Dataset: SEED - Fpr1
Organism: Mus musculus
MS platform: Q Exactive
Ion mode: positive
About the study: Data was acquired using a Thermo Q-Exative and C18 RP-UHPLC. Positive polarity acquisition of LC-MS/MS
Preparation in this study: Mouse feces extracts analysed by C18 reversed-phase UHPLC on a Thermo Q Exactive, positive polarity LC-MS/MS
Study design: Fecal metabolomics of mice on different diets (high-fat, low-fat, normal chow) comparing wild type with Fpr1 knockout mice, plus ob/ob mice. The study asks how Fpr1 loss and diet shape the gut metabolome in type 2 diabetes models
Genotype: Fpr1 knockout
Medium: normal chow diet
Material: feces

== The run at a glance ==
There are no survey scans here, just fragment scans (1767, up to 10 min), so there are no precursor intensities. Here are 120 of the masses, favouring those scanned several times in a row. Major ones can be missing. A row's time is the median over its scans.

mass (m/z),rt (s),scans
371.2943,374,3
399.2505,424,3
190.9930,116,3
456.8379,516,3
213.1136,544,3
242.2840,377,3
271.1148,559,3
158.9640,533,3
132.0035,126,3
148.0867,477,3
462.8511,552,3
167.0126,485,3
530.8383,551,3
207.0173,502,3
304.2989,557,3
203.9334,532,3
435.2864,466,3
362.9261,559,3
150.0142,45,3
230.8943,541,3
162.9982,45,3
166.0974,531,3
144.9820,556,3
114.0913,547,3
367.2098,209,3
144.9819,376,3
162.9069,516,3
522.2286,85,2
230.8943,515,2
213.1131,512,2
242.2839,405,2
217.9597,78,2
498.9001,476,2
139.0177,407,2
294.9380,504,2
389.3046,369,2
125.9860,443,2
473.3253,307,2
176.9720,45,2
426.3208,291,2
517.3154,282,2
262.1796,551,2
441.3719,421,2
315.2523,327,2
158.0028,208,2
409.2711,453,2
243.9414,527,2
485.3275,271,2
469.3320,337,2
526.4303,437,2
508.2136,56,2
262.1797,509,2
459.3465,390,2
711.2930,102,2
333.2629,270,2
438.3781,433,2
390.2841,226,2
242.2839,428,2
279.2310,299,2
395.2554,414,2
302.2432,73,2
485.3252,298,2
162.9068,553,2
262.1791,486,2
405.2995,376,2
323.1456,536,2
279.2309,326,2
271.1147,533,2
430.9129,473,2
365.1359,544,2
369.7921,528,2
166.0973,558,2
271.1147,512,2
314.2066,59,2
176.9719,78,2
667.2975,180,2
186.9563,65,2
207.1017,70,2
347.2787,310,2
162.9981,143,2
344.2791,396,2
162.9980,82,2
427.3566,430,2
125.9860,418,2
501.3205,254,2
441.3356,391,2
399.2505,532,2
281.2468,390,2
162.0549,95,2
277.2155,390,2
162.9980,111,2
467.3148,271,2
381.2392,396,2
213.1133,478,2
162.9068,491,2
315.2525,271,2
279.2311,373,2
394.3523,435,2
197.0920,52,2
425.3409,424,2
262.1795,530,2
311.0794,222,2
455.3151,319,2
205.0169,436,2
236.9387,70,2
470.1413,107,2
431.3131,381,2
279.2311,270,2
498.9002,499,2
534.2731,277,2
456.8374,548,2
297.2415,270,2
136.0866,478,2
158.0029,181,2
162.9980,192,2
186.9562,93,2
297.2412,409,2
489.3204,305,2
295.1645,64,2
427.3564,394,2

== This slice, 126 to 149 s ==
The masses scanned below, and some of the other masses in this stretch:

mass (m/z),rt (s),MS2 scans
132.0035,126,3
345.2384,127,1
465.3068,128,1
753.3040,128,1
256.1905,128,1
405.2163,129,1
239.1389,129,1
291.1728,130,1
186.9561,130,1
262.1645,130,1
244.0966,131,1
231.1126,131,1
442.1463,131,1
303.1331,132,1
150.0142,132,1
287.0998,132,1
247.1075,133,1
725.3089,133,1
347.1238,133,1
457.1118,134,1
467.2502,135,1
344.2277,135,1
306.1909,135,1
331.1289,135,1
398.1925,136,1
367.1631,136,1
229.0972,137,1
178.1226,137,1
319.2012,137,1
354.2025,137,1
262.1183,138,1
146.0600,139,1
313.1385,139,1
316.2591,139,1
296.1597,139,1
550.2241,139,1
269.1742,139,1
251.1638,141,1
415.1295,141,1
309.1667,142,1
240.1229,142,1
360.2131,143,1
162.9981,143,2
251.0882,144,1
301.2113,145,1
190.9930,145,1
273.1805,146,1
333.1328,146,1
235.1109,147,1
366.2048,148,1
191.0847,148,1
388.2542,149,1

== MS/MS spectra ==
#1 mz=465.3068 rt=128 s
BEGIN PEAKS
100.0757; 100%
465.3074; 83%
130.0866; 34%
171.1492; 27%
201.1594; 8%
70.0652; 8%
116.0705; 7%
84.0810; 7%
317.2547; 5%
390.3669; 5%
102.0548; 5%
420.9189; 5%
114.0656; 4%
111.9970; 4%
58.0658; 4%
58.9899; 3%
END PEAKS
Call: C24H41N4O5+; most likely C24H40N4O5 as [M+H]+. No structure assigned.
Peak assignments: 465.3074 precursor | 317.2547 C15H33N4O3+ | 201.1594 C10H21N2O2+ | 171.1492 C9H19N2O+ | 130.0866 C6H12NO2+ | 116.0705 C5H10NO2+ | 114.0656 C4H8N3O+ | 102.0548 C4H8NO2+ | 100.0757 C5H10NO+ | 84.0810 C5H10N+ | 70.0652 C4H8N+
Chance of each structure for C24H40N4O5 [M+H]+: CC(=O)NCCCNCCCCN(CCCNC(=O)C(C)O)C(=O)CCc1ccc(O)cc1 (in silico) 0.11 | other 0.89

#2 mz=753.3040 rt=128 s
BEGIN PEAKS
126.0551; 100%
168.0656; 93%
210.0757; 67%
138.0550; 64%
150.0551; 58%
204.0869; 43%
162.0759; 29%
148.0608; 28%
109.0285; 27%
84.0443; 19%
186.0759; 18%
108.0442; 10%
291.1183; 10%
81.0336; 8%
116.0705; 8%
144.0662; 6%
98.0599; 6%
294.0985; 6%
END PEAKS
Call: Tentative composition C30H49N4O18+.
Peak assignments: 294.0985 C14H16NO6+ | 210.0757 C10H12NO4+ | 204.0869 C8H14NO5+ | 186.0759 C8H12NO4+ | 168.0656 C8H10NO3+ | 162.0759 C6H12NO4+ | 150.0551 C8H8NO2+ | 148.0608 C5H10NO4+ | 144.0662 C6H10NO3+ | 138.0550 C7H8NO2+ | 126.0551 C6H8NO2+ | 116.0705 C5H10NO2+ | 109.0285 C6H5O2+ | 108.0442 C6H6NO+ | 98.0599 C5H8NO+ | 84.0443 C4H6NO+ | 81.0336 C5H5O+

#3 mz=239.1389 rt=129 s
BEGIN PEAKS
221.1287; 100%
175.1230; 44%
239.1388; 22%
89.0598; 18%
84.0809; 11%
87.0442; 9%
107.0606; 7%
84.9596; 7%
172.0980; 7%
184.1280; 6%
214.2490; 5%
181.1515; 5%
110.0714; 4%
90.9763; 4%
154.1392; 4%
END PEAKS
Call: C12H19N2O3+; most likely C12H18N2O3 as [M+H]+. No structure assigned. Likely class: Carboxylic acids and derivatives.
Peak assignments: 239.1388 precursor | 221.1287 C12H17N2O2+ | 175.1230 C11H15N2+ | 107.0606 C6H7N2+ | 87.0442 C4H7O2+ | 84.0809 C5H10N+

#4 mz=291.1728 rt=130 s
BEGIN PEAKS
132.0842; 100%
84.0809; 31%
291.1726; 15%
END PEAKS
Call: C13H27N2O3S+; most likely C13H26N2O3S as [M+H]+. No structure assigned. Likely class: Carboxylic acids and derivatives.
Peak assignments: 291.1726 precursor | 132.0842 C6H14NS+ | 84.0809 C5H10N+

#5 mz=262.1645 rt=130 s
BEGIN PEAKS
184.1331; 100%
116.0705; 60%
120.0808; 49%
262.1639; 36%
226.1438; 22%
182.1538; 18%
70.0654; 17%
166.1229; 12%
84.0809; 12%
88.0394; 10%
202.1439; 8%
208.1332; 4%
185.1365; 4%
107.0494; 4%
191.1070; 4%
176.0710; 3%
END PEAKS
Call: C12H24NO5+; most likely C12H23NO5 as [M+H]+. No structure assigned.
Peak assignments: 262.1639 precursor | 226.1438 C12H20NO3+ | 208.1332 C12H18NO2+ | 202.1439 C10H20NO3+ | 184.1331 C10H18NO2+ | 182.1538 C11H20NO+ | 166.1229 C10H16NO+ | 120.0808 C8H10N+ | 116.0705 C5H10NO2+ | 88.0394 C3H6NO2+ | 84.0809 C5H10N+ | 70.0654 C4H8N+

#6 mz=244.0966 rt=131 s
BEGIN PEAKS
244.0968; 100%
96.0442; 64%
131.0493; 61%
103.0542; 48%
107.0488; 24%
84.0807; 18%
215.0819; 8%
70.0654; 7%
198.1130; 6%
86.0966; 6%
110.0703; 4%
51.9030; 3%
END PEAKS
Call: The ion is C14H14NO3+.
Peak assignments: 244.0968 precursor | 131.0493 C9H7O+ | 107.0488 C7H7O+ | 103.0542 C8H7+ | 96.0442 C5H6NO+ | 70.0654 C4H8N+

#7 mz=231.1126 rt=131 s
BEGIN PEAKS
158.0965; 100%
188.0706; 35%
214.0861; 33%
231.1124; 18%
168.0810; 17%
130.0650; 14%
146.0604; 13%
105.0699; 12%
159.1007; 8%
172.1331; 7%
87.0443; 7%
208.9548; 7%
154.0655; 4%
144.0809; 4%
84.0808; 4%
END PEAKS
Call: C13H14N2O2, seen as [M+H]+. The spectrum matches Tetrahydroharman-3-carboxylic acid, c1ccc2[nH]c3c(c2c1)CC(C(=O)O)NC3C (MSI level 2). Belongs to Harmala alkaloids.
Peak assignments: 231.1124 precursor | 214.0861 C13H12NO2+ | 188.0706 C11H10NO2+ | 168.0810 C12H10N+ | 158.0965 C11H12N+ | 154.0655 C11H8N+ | 146.0604 C9H8NO+ | 144.0809 C10H10N+ | 130.0650 C9H8N+ indolylmethyl (quinolinium)

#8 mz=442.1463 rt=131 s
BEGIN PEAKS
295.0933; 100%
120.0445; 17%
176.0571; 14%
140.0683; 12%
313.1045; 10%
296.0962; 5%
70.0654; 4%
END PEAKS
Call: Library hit: folic acid; C19H19N7O6; [M+H]+; Nc1nc(=O)c2nc(CNc3ccc(C(=O)NC(CCC(=O)O)C(=O)O)cc3)cnc2[nH]1. Class: Organic acids and derivatives / Carboxylic acids and derivatives.
Peak assignments: 313.1045 C14H13N6O3+ | 176.0571 C7H6N5O+ (*Cc1cnc2[nH]c(N)nc(=O)c2n1) | 120.0445 C7H6NO+

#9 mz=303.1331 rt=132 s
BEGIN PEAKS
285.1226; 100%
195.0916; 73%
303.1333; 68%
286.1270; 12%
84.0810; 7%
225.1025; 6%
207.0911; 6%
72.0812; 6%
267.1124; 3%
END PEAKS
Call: The ion is C16H19N2O4+.
Peak assignments: 303.1333 precursor | 285.1226 C16H17N2O3+ | 225.1025 C14H13N2O+ | 207.0911 C14H11N2+ | 195.0916 C13H11N2+ | 84.0810 C5H10N+ | 72.0812 C4H10N+
Chance of each structure for C16H18N2O4 [M+H]+: Aspergillspin B, OCC(O)C(O)CC(O)c1nccc2c1[nH]c1ccccc12 0.39 | other 0.61

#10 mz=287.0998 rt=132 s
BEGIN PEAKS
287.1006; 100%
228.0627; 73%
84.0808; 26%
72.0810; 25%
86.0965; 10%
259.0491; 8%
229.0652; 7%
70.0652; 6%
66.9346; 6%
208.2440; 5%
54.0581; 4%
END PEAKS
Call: [M+Na]+ of C13H16N2O4; best candidate, uncertain: N-gamma-Acetyl-N-2-formyl-5-methoxykynurenamine, COc1ccc(NC=O)c(C(=O)CCNC(C)=O)c1.
Peak assignments: 287.1006 precursor | 228.0627 C11H11NNaO3+ | 86.0965 C5H12N+ | 84.0808 C5H10N+ | 72.0810 C4H10N+ | 70.0652 C4H8N+
Chance of each structure for C13H16N2O4 [M+Na]+: N-gamma-Acetyl-N-2-formyl-5-methoxykynurenamine, COc1ccc(NC=O)c(C(=O)CCNC(C)=O)c1 0.62 | other 0.38

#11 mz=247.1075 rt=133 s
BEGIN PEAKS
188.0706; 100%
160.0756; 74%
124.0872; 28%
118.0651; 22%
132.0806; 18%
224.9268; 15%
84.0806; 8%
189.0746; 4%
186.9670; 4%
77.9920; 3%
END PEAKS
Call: C13H15N2O3+; most likely C13H14N2O3 as [M+H]+. No structure assigned.
Peak assignments: 188.0706 C11H10NO2+ | 160.0756 C10H10NO+ | 132.0806 C9H10N+ | 118.0651 C8H8N+ | 84.0806 C5H10N+

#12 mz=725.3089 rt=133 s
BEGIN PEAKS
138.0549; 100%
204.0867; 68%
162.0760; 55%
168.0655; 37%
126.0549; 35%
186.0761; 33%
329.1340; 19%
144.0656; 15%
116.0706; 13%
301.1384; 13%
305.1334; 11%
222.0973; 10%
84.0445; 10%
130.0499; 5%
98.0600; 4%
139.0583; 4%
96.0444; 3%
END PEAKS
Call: Low-mass fragments fit 144.0656 C6H10NO3+, 138.0549 C7H8NO2+, 116.0706 C5H10NO2+, 84.0445 C4H6NO+.

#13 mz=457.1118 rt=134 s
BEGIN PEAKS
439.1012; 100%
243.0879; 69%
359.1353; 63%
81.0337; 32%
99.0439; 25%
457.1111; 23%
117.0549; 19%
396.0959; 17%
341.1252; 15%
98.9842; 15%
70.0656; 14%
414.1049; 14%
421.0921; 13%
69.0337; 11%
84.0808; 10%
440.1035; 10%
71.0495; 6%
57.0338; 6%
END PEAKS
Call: [M+H]+ of flavin mononucleotide (C17H21N4O9P); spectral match. c1c(C)c(C)cc2c1nc1c(=O)[nH]c(=O)nc-1n2CC(O)C(O)C(O)COP(=O)(O)O. (Flavin nucleotides).
Peak assignments: 457.1111 precursor | 439.1012 C17H20N4O8P+ | 421.0921 C17H18N4O7P+ | 414.1049 C16H21N3O8P+ | 396.0959 C16H19N3O7P+ | 359.1353 C17H19N4O5+ | 341.1252 C15H22N2O5P+ | 243.0879 C12H11N4O2+ (*n1c2nc(=O)[nH]c(=O)c-2nc2cc(C)c(C)cc21) | 117.0549 C5H9O3+ | 99.0439 C5H7O2+ | 98.9842 H4O4P+ | 84.0808 C5H10N+ | 81.0337 C5H5O+ | 71.0495 C4H7O+ | 70.0656 C4H8N+ | 69.0337 C4H5O+ | 57.0338 C3H5O+

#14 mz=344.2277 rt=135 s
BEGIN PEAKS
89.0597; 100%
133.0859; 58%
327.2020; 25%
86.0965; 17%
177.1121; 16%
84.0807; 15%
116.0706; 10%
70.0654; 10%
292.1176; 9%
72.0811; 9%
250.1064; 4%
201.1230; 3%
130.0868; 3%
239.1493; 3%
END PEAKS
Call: heptaethylene glycol, OCCOCCOCCOCCOCCOCCOCCO; C14H30O8, [M+NH4]+. No standard was run. Likely class: Organooxygen compounds.
Peak assignments: 327.2020 C14H31O8+ | 177.1121 C8H17O4+ (*CCOCCOCCOCCO) | 133.0859 C6H13O3+ (*CCOCCOCCO) | 89.0597 C4H9O2+ (*CCOCCO)
Chance of each structure for C14H30O8 [M+NH4]+: heptaethylene glycol, OCCOCCOCCOCCOCCOCCOCCO 0.92 | other 0.08

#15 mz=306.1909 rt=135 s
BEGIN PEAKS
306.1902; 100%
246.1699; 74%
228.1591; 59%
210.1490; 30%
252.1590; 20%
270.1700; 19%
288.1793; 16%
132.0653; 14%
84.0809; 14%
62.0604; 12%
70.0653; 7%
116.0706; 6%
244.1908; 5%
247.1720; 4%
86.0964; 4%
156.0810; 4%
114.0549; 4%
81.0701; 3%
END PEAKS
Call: C14H28NO6+; most likely C14H27NO6 as [M+H]+. No structure assigned.
Peak assignments: 306.1902 precursor | 288.1793 C14H26NO5+ | 270.1700 C14H24NO4+ | 252.1590 C14H22NO3+ | 246.1699 C12H24NO4+ | 244.1908 C13H26NO3+ | 228.1591 C12H22NO3+ | 210.1490 C12H20NO2+ | 156.0810 C11H10N+ | 132.0653 C5H10NO3+ | 116.0706 C5H10NO2+ | 114.0549 C5H8NO2+ | 86.0964 C5H12N+ | 84.0809 C5H10N+ | 81.0701 C6H9+ | 70.0653 C4H8N+ | 62.0604 C2H8NO+

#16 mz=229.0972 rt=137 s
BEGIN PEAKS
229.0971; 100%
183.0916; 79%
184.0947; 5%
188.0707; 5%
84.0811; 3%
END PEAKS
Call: Tentative composition C13H13N2O2+.
Peak assignments: 229.0971 precursor | 188.0707 C11H10NO2+ | 183.0916 C12H11N2+
Chance of each structure for C13H12N2O2 [M+H]+: CC1=NC(C(=O)O)Cc2c1[nH]c1ccccc21 0.32 | other 0.68

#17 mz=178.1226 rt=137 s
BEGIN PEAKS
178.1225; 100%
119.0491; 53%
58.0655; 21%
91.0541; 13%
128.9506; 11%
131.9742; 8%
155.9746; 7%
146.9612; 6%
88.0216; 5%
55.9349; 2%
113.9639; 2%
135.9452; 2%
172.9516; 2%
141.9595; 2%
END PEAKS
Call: The ion is C11H16NO+.
Peak assignments: 178.1225 precursor | 119.0491 C8H7O+ | 91.0541 C7H7+ | 58.0655 C3H8N+
Chance of each structure for C11H16NO [M]+: (2-formylphenyl)methyl-trimethylazanium, C[N+](C)(C)Cc1ccccc1C=O 0.28 | trimethyl(phenacyl)azanium, C[N+](C)(C)CC(=O)c1ccccc1 0.17 | (3-formylphenyl)methyl-trimethylazanium, C[N+](C)(C)Cc1cccc(C=O)c1 0.11 | (4-formylphenyl)methyl-trimethylazanium, C[N+](C)(C)Cc1ccc(C=O)cc1 0.07 | other 0.37

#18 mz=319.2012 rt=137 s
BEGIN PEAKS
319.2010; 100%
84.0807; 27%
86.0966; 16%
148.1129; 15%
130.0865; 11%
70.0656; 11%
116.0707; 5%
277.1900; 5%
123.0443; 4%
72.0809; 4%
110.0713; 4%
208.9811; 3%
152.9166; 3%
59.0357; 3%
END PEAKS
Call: Tentative composition C18H27N2O3+. This ion alone may not settle the call.
Peak assignments: 319.2010 precursor | 277.1900 C16H25N2O2+ | 148.1129 C10H14N+ | 130.0865 C6H12NO2+ | 123.0443 C7H7O2+ | 116.0707 C5H10NO2+ | 86.0966 C5H12N+ | 84.0807 C5H10N+ | 72.0809 C4H10N+ | 70.0656 C4H8N+

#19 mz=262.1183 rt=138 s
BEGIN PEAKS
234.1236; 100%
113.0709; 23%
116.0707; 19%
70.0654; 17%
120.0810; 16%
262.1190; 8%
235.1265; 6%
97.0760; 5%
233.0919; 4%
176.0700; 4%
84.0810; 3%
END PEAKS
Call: Tentative composition C13H16N3O3+.
Peak assignments: 262.1190 precursor | 234.1236 C12H16N3O2+ | 233.0919 C12H13N2O3+ | 120.0810 C8H10N+ | 116.0707 C5H10NO2+ | 113.0709 C5H9N2O+ | 97.0760 C5H9N2+ | 70.0654 C4H8N+

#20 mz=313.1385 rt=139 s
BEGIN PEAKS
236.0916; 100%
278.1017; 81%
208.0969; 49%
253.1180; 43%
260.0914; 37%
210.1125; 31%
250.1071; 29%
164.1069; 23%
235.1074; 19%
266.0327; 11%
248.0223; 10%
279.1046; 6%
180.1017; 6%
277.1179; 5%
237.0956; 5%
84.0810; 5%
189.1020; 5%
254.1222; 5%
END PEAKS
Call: The ion is C14H21N2O6+. Likely class: Carboxylic acids and derivatives.
Peak assignments: 278.1017 C14H16NO5+ | 277.1179 C14H17N2O4+ | 260.0914 C14H14NO4+ | 253.1180 C12H17N2O4+ | 250.1071 C13H16NO4+ | 236.0916 C12H14NO4+ | 235.1074 C12H15N2O3+ | 210.1125 C11H16NO3+ | 208.0969 C11H14NO3+ | 189.1020 C11H13N2O+ | 180.1017 C10H14NO2+ | 164.1069 C10H14NO+ | 84.0810 C5H10N+

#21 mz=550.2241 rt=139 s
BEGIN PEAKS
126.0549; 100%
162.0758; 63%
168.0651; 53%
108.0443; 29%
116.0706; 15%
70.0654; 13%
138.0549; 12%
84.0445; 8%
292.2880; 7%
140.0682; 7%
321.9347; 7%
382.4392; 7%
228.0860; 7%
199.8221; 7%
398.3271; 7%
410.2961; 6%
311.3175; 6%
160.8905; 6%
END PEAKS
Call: Tentative composition C22H36N3O13+.
Peak assignments: 228.0860 C10H14NO5+ | 168.0651 C8H10NO3+ | 162.0758 C6H12NO4+ | 138.0549 C7H8NO2+ | 126.0549 C6H8NO2+ | 116.0706 C5H10NO2+ | 108.0443 C6H6NO+ | 84.0445 C4H6NO+ | 70.0654 C4H8N+
Chance of each structure: (NAG)(anNAM)-A, CC(=O)NC1C(OC2C3COC(O3)C(NC(C)=O)C2OC(C)C(=O)NC(C)C(=O)O)OC(CO)C(O)C1O as [M+H]+ 0.08 | CC(=O)NC1C2OCC(O2)C(OC2OC(COC(C)=O)C(OC(C)=O)C(OC(C)=O)C2NC(C)=O)C1O as [M+NH4]+ 0.04 | other 0.88

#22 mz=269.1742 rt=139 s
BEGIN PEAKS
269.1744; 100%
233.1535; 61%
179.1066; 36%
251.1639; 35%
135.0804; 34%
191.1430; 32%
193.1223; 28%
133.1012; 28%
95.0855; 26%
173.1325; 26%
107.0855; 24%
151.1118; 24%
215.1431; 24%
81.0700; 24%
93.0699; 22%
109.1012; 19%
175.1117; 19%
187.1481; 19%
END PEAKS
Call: C15H25O4+; most likely C15H24O4 as [M+H]+. No structure assigned.
Peak assignments: 269.1744 precursor | 251.1639 C15H23O3+ | 233.1535 C15H21O2+ | 215.1431 C15H19O+ | 193.1223 C12H17O2+ | 191.1430 C13H19O+ | 187.1481 C14H19+ | 179.1066 C11H15O2+ | 175.1117 C12H15O+ | 173.1325 C13H17+ | 151.1118 C10H15O+ | 135.0804 C9H11O+ | 133.1012 C10H13+ | 109.1012 C8H13+ | 107.0855 C8H11+ | 95.0855 C7H11+ | 93.0699 C7H9+ | 81.0700 C6H9+
Chance of each structure for C15H24O4 [M+H]+: Deoxydihydro-artemisinin, CC1CCC2C(C)C(O)OC3OC4(C)CCC1C32O4 0.10 | CC1CCC2C(C)COC3OC4(C)CCC1C32OO4 0.03 | other 0.87

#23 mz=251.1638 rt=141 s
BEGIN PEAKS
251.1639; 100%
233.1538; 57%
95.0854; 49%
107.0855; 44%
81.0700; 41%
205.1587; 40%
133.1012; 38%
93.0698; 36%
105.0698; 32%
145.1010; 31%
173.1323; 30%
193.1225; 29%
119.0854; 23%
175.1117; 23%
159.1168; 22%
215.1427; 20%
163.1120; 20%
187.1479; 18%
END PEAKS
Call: Appears at about the same time as scan 22, and the two masses fit one molecule, C15H24O4, as [M+H]+ there and [M+H-H2O]+ here. That would make the ion C15H23O3+.
Peak assignments: 251.1639 precursor | 233.1538 C15H21O2+ | 215.1427 C15H19O+ | 205.1587 C14H21O+ | 193.1225 C12H17O2+ | 187.1479 C14H19+ | 175.1117 C12H15O+ | 173.1323 C13H17+ | 163.1120 C11H15O+ | 159.1168 C12H15+ | 145.1010 C11H13+ | 133.1012 C10H13+ | 119.0854 C9H11+ | 107.0855 C8H11+ | 105.0698 C8H9+ | 95.0854 C7H11+ | 93.0698 C7H9+ | 81.0700 C6H9+

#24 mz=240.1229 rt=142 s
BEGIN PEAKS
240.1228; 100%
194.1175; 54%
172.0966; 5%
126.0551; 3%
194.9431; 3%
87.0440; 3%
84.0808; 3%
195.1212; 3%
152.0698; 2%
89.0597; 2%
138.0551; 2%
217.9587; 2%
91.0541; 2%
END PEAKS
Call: C12H18NO4+; most likely C12H17NO4 as [M+H]+. No structure assigned. Likely class: Carboxylic acids and derivatives.
Peak assignments: 240.1228 precursor | 194.1175 C11H16NO2+ | 172.0966 C8H14NO3+ | 152.0698 C8H10NO2+ | 126.0551 C6H8NO2+ | 89.0597 C4H9O2+ | 87.0440 C4H7O2+ | 84.0808 C5H10N+

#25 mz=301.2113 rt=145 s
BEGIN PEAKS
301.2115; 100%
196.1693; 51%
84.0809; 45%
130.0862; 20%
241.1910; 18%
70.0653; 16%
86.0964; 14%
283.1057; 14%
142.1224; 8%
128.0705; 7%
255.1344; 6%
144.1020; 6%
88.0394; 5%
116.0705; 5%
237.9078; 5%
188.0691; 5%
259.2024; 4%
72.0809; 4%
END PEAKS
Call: C15H29N2O4+; most likely C15H28N2O4 as [M+H]+. No structure assigned. Likely class: Carboxylic acids and derivatives.
Peak assignments: 301.2115 precursor | 259.2024 C13H27N2O3+ | 241.1910 C13H25N2O2+ | 196.1693 C12H22NO+ | 144.1020 C7H14NO2+ | 142.1224 C8H16NO+ | 130.0862 C6H12NO2+ | 128.0705 C6H10NO2+ | 116.0705 C5H10NO2+ | 88.0394 C3H6NO2+ | 86.0964 C5H12N+ | 84.0809 C5H10N+ | 72.0809 C4H10N+ | 70.0653 C4H8N+
Chance of each structure for C15H28N2O4 [M+H]+: CCCCCCC(=O)NCCCCC(NC(C)=O)C(=O)O (in silico) 0.15 | CC(=O)CCCCCNCCCCC(NC(C)=O)C(=O)O (in silico) 0.03 | other 0.82

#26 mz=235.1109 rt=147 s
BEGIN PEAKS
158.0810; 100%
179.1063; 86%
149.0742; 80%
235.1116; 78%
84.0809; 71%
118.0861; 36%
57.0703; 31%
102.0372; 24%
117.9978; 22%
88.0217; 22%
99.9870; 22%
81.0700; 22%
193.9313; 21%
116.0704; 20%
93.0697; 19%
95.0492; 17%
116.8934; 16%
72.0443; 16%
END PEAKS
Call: Tentative composition C9H19N2O3S+. This spectrum alone may not be enough to confirm it.
Peak assignments: 235.1116 precursor | 158.0810 C7H12NO3+ | 149.0742 C5H13N2OS+ | 118.0861 C5H12NO2+ | 116.0704 C5H10NO2+ | 102.0372 C4H8NS+ | 95.0492 C6H7O+ | 93.0697 C7H9+ | 88.0217 C3H6NS+ | 84.0809 C5H10N+ | 81.0700 C6H9+ | 72.0443 C3H6NO+ | 57.0703 C4H9+

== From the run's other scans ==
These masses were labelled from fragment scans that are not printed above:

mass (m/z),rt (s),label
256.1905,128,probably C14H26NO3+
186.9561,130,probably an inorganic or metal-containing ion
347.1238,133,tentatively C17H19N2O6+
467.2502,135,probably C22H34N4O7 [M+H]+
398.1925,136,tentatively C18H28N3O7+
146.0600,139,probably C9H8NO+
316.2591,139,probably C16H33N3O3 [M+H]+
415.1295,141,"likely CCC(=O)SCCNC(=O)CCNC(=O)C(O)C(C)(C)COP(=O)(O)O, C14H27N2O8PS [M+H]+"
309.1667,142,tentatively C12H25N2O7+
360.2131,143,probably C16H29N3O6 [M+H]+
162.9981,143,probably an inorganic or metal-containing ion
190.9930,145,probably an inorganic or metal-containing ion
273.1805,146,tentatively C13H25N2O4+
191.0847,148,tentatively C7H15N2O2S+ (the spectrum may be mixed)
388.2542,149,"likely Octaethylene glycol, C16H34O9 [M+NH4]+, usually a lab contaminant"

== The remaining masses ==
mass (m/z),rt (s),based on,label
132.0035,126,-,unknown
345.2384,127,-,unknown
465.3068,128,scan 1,probably C24H40N4O5 [M+H]+
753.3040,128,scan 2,tentatively C30H49N4O18+
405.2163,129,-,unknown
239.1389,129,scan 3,probably C12H18N2O3 [M+H]+
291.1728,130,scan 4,probably C13H26N2O3S [M+H]+
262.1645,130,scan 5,probably C12H23NO5 [M+H]+
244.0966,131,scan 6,C14H14NO3+
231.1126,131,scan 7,"putatively Tetrahydroharman-3-carboxylic acid, C13H14N2O2 [M+H]+"
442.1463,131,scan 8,"putatively folic acid, C19H19N7O6 [M+H]+"
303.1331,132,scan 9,C16H19N2O4+
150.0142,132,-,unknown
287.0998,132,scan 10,"tentatively N-gamma-Acetyl-N-2-formyl-5-methoxykynurenamine, C13H16N2O4 [M+Na]+"
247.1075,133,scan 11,probably C13H14N2O3 [M+H]+
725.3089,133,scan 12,unknown
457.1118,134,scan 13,"putatively flavin mononucleotide, C17H21N4O9P [M+H]+"
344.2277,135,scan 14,"heptaethylene glycol, C14H30O8 [M+NH4]+, usually a lab contaminant"
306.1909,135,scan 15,probably C14H27NO6 [M+H]+
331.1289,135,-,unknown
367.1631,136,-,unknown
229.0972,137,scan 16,tentatively C13H13N2O2+
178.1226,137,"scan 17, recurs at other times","C11H16NO+ (perhaps background, or a peak's tail)"
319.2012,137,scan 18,tentatively C18H27N2O3+
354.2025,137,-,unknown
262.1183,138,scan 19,tentatively C13H16N3O3+
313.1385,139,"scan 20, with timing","C14H21N2O6+, though it may just be [M+2Na-H]+ of the molecule that gives 269.1742 (C15H24O4)"
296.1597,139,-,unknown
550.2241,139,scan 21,tentatively C22H36N3O13+
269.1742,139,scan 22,probably C15H24O4 [M+H]+
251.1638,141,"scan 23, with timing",probably [M+H-H2O]+ of the molecule that gives 269.1742 (C15H24O4)
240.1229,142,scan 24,probably C12H17NO4 [M+H]+
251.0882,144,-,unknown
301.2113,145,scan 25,probably C15H28N2O4 [M+H]+
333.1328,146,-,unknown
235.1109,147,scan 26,tentatively C9H19N2O3S+
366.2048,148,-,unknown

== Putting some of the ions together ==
- At 139 s, 2 masses probably come from one molecule, C15H24O4: 269.1742 [M+H]+ and 251.1638 [M+H-H2O]+.